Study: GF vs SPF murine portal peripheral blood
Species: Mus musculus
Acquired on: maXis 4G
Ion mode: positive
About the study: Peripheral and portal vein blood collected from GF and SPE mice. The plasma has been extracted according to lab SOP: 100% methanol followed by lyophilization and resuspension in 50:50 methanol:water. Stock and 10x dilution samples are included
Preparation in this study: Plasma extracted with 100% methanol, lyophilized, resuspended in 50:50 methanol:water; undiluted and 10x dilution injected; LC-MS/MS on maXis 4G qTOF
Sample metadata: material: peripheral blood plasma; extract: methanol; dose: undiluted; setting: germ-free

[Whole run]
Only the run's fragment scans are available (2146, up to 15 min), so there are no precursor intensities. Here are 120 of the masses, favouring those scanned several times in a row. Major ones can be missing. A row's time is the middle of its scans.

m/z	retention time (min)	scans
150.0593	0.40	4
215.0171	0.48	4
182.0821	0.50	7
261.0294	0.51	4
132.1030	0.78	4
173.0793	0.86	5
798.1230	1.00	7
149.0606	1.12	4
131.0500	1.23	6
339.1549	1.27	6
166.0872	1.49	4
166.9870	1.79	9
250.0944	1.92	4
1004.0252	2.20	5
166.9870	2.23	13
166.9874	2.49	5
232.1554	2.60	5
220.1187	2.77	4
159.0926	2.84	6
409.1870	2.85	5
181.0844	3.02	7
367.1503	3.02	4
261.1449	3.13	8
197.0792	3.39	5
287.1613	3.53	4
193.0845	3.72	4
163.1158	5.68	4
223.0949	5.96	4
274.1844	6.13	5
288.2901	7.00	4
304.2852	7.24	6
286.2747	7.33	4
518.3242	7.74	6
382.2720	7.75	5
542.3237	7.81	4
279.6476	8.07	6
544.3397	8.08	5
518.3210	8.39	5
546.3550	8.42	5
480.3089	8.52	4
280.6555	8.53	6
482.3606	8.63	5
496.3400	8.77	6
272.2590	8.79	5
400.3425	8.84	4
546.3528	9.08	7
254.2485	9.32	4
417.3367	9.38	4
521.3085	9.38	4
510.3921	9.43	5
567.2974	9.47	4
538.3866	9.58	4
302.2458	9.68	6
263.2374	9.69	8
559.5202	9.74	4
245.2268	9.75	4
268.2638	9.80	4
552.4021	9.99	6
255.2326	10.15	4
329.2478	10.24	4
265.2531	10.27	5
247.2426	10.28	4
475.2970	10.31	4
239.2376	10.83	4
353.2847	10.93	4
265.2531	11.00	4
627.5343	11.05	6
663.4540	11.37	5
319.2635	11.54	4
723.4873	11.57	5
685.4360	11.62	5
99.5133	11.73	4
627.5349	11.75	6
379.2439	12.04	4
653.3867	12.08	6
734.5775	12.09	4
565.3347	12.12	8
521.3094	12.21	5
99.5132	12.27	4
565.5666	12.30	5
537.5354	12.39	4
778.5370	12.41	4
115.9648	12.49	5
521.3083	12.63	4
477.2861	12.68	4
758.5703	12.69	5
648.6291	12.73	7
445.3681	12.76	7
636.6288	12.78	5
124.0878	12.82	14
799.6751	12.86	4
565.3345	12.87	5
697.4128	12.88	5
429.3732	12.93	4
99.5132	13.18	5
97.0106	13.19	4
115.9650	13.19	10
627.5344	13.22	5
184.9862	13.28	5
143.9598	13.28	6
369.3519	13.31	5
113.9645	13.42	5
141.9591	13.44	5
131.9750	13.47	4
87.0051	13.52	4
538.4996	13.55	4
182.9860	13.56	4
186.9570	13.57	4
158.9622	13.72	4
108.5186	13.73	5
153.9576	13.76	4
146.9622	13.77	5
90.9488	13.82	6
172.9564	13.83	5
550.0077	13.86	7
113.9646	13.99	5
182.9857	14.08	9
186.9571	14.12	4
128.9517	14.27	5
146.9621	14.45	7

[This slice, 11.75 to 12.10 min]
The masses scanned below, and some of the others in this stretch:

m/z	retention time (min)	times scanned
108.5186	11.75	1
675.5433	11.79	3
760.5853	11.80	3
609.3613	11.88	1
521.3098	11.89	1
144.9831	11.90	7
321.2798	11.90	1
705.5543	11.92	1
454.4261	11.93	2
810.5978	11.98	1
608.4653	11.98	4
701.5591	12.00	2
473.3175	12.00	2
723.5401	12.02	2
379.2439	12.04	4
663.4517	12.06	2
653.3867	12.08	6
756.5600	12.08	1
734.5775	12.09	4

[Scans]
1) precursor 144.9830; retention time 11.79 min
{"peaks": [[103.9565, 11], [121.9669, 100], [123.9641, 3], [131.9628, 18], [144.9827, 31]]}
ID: Likely inorganic or metal-containing ion. This scan alone may not settle the call.

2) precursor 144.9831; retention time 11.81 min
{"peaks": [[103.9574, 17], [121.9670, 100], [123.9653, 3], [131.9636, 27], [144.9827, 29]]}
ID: Likely inorganic or metal-containing ion. This scan alone may not settle the call.

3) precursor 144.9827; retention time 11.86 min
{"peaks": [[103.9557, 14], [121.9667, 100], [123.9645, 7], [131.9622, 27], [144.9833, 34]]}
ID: Likely inorganic or metal-containing ion. This scan alone may not settle the call.

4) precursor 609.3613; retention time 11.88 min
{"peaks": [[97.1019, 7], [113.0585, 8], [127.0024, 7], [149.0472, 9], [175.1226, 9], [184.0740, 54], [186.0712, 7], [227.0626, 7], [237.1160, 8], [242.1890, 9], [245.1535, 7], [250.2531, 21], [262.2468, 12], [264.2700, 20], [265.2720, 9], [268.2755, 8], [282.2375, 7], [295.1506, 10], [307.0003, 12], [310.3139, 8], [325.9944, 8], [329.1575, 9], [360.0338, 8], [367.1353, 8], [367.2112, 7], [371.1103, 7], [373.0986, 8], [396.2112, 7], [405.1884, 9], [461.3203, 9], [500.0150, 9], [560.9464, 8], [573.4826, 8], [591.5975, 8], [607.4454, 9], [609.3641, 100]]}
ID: Likely siloxane background ion. This scan alone may not settle the call.

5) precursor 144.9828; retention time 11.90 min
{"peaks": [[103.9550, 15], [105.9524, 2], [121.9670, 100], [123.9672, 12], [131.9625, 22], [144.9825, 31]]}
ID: Likely inorganic or metal-containing ion. This scan alone may not settle the call.

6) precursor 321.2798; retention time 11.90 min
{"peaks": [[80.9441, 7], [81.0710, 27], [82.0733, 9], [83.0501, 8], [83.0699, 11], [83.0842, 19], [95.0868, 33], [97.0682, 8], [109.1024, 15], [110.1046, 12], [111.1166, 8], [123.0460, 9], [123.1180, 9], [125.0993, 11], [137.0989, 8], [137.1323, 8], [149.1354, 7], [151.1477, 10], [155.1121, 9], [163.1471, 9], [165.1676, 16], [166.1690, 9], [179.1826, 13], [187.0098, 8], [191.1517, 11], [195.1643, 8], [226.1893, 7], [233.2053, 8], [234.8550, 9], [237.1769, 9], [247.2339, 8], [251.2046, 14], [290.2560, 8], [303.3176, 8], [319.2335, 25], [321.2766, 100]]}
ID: Fragments with one fitting formula: 123.1180 C9H15+, 111.1166 C8H15+, 109.1024 C8H13+, 95.0868 C7H11+, 81.0710 C6H9+.

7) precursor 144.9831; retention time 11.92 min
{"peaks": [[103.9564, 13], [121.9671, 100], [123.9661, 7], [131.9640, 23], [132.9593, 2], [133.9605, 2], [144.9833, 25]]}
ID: Likely inorganic or metal-containing ion. This scan alone may not settle the call.

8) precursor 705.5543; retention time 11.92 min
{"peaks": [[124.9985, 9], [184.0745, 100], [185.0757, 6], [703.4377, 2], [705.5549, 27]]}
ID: Ion formula probably C38H78N2O7P+.
Peaks: 705.5549 C38H78N2O7P+ (precursor); 184.0745 C5H15NO4P+; 124.9985 C4HN2O3+

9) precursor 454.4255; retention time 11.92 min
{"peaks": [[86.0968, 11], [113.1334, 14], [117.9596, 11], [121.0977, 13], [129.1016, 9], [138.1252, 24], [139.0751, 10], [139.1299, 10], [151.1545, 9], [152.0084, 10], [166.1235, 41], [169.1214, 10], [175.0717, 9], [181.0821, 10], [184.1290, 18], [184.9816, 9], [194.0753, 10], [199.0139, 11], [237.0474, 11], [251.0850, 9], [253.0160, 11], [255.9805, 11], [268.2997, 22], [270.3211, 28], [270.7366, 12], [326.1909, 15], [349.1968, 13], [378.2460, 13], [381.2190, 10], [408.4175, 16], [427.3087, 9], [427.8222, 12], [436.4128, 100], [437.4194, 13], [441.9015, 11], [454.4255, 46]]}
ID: Ion formula probably C28H56NO3+.

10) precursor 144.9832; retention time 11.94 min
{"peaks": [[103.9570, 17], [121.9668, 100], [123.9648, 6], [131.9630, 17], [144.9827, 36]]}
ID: Likely inorganic or metal-containing ion. This scan alone may not settle the call.

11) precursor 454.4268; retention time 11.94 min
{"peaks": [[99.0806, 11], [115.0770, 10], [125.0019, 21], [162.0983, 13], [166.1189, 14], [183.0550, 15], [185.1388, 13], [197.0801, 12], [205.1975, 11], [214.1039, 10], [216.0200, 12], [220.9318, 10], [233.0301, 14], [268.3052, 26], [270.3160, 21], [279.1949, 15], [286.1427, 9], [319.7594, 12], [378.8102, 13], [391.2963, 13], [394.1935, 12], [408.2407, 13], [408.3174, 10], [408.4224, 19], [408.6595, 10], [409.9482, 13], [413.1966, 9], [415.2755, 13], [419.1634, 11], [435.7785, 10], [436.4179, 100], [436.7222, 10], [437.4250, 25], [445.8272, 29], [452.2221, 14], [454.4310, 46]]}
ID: Ion formula probably C28H56NO3+. Much of the strong signal is not assigned to this ion.

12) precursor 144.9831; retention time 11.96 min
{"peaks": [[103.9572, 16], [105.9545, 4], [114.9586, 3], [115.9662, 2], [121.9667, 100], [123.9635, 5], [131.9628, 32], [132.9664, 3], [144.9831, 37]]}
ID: Likely inorganic or metal-containing ion.

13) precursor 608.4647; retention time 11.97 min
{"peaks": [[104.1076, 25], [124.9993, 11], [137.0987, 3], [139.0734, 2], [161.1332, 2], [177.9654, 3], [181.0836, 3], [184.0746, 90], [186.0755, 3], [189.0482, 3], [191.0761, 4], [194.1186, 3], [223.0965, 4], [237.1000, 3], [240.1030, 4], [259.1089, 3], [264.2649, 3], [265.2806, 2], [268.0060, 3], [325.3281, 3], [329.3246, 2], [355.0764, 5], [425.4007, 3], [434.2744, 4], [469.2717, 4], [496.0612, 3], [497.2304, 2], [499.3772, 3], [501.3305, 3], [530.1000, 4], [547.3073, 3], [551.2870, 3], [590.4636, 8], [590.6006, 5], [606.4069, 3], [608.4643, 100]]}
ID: Fragments are those of a lysophosphatidylcholine. Mass fits LPC 24:0, C32H66NO7P, as [M+H]+.
Peaks: 608.4643 C32H67NO7P+ (precursor); 223.0965 C12H15O4+; 184.0746 C5H15NO4P+; 124.9993 C2H6O4P+; 104.1076 C5H14NO+

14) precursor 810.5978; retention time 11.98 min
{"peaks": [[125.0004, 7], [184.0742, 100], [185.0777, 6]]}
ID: [M+H]+ of PC 38:4, C46H84NO8P (rule-based lipid annotation). Sum composition; the individual chains are not resolved.
Peaks: 184.0742 C5H15NO4P+; 125.0004 C2H6O4P+

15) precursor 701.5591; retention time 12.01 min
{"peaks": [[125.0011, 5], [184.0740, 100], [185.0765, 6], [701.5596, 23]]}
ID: [M+H]+ of SM 34:2;O2, C39H77N2O6P.
Peaks: 701.5596 C39H78N2O6P+ (precursor); 184.0740 C5H15NO4P+; 125.0011 C2H6O4P+

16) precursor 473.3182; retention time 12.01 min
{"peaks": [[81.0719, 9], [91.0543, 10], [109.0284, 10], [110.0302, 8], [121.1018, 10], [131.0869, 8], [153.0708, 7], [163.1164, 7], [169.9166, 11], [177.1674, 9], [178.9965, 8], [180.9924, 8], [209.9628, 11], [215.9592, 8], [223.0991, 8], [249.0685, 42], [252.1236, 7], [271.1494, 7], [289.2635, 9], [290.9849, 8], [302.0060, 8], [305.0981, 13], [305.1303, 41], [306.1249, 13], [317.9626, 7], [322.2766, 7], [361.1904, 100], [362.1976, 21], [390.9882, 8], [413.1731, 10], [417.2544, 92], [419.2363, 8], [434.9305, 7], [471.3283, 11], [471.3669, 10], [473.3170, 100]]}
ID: Losses from the precursor: C4H8 to 417.2544. Fragments with one fitting formula: 131.0869 C10H11+, 121.1018 C9H13+. Formula candidates: C31H41N2O2+ 0.14.

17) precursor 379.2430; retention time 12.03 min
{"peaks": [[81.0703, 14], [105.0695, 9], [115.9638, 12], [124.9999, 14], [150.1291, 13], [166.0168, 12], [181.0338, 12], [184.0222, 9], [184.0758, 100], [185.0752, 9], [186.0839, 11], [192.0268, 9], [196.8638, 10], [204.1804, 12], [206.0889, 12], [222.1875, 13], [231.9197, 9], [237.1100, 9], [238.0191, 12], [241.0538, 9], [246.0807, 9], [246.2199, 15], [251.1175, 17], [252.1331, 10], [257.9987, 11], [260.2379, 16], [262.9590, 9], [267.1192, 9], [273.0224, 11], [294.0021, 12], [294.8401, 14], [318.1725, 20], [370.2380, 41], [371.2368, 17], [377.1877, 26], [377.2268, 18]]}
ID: Fragments with one fitting formula: 150.1291 C10H16N+, 81.0703 C6H9+.

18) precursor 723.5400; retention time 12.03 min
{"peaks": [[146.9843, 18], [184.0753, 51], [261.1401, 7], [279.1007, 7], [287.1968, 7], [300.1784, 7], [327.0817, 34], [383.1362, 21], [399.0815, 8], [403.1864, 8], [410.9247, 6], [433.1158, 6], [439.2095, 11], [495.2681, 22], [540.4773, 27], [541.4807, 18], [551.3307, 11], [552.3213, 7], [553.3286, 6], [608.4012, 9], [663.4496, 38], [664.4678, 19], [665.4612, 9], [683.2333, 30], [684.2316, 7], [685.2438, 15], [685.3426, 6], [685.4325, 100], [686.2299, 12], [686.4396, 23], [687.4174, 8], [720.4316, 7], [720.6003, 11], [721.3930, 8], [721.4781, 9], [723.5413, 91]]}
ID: Comes out with scan 15, and together they fit one molecule, C39H77N2O6P, as [M+H]+ there and [M+Na]+ here. So this ion is probably C39H77N2NaO6P+.

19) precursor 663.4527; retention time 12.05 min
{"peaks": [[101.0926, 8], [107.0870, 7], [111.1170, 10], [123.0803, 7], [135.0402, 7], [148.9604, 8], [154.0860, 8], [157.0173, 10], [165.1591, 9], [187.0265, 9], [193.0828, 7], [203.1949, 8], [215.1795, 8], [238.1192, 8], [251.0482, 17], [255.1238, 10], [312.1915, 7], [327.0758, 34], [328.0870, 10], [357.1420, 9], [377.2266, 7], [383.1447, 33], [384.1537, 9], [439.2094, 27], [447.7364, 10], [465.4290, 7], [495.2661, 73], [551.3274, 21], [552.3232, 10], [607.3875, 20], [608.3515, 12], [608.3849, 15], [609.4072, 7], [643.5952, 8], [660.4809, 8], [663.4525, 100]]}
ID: C42H64O4P+; most likely C42H63O4P as [M+H]+. No structure assigned. Likely class: Organic phosphoric acids and derivatives.
Peaks: 663.4525 C42H64O4P+ (precursor); 609.4072 C38H58O4P+ (loss of C4H6); 551.3274 C34H48O4P+; 495.2661 C30H40O4P+; 439.2094 C26H32O4P+; 383.1447 C22H24O4P+; 377.2266 C22H34O3P+; 251.0482 C12H12O4P+; 215.1795 C16H23+; 123.0803 C8H11O+; 111.1170 C8H15+; 107.0870 C8H11+
Candidates for C42H63O4P [M+H]+, with the chance of each: 0.23 Tris(2,4-di-tert-butylphenyl)phosphate, CC(C)(C)c1ccc(OP(=O)(Oc2ccc(C(C)(C)C)cc2C(C)(C)C)Oc2ccc(C(C)(C)C)cc2C(C)(C)C)c(C(C)(C)C)c1; 0.03 tris(2,6-ditert-butylphenyl) phosphate, CC(C)(C)c1cccc(C(C)(C)C)c1OP(=O)(Oc1c(C(C)(C)C)cccc1C(C)(C)C)Oc1c(C(C)(C)C)cccc1C(C)(C)C; 0.74 none of these

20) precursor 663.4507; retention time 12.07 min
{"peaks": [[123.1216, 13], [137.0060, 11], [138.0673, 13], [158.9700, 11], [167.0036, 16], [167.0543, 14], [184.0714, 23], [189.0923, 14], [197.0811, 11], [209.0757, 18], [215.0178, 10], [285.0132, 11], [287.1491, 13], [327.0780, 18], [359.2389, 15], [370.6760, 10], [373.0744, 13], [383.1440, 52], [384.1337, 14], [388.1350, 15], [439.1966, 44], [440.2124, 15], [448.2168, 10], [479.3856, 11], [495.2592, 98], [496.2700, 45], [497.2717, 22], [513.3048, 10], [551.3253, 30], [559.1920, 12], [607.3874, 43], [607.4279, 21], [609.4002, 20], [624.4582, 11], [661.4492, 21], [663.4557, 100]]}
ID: Ion formula probably C42H64O4P+. This scan alone may not settle the call.

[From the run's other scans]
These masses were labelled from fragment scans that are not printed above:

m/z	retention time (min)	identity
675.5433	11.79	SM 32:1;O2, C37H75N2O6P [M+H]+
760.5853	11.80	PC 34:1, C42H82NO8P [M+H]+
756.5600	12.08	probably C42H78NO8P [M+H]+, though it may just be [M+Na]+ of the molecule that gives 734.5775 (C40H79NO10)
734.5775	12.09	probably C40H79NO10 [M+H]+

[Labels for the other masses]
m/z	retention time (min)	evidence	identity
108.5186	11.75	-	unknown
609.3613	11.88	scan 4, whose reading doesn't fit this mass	probably an ethoxylated polymer, one of a series with steps of C2H4O
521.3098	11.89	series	probably an ethoxylated polymer, one of a series with steps of C2H4O
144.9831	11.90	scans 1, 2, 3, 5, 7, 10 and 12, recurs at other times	probably an inorganic or metal-containing ion (perhaps background, or a peak's tail)
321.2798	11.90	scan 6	unknown
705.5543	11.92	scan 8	tentatively C38H78N2O7P+
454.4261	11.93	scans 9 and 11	tentatively C28H56NO3+
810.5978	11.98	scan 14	PC 38:4, C46H84NO8P [M+H]+
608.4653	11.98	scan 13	LPC 24:0, C32H66NO7P [M+H]+
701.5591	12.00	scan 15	SM 34:2;O2, C39H77N2O6P [M+H]+
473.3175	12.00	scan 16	unknown
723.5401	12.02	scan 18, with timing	probably [M+Na]+ of the molecule that gives 701.5591 (SM 34:2;O2)
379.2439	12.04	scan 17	unknown
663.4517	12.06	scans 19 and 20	probably C42H63O4P [M+H]+
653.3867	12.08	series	probably an ethoxylated polymer, one of a series with steps of C2H4O

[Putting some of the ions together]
- At 12.00 min, 2 masses probably come from one molecule, SM 34:2;O2 (C39H77N2O6P): 701.5591 [M+H]+ and 723.5401 [M+Na]+.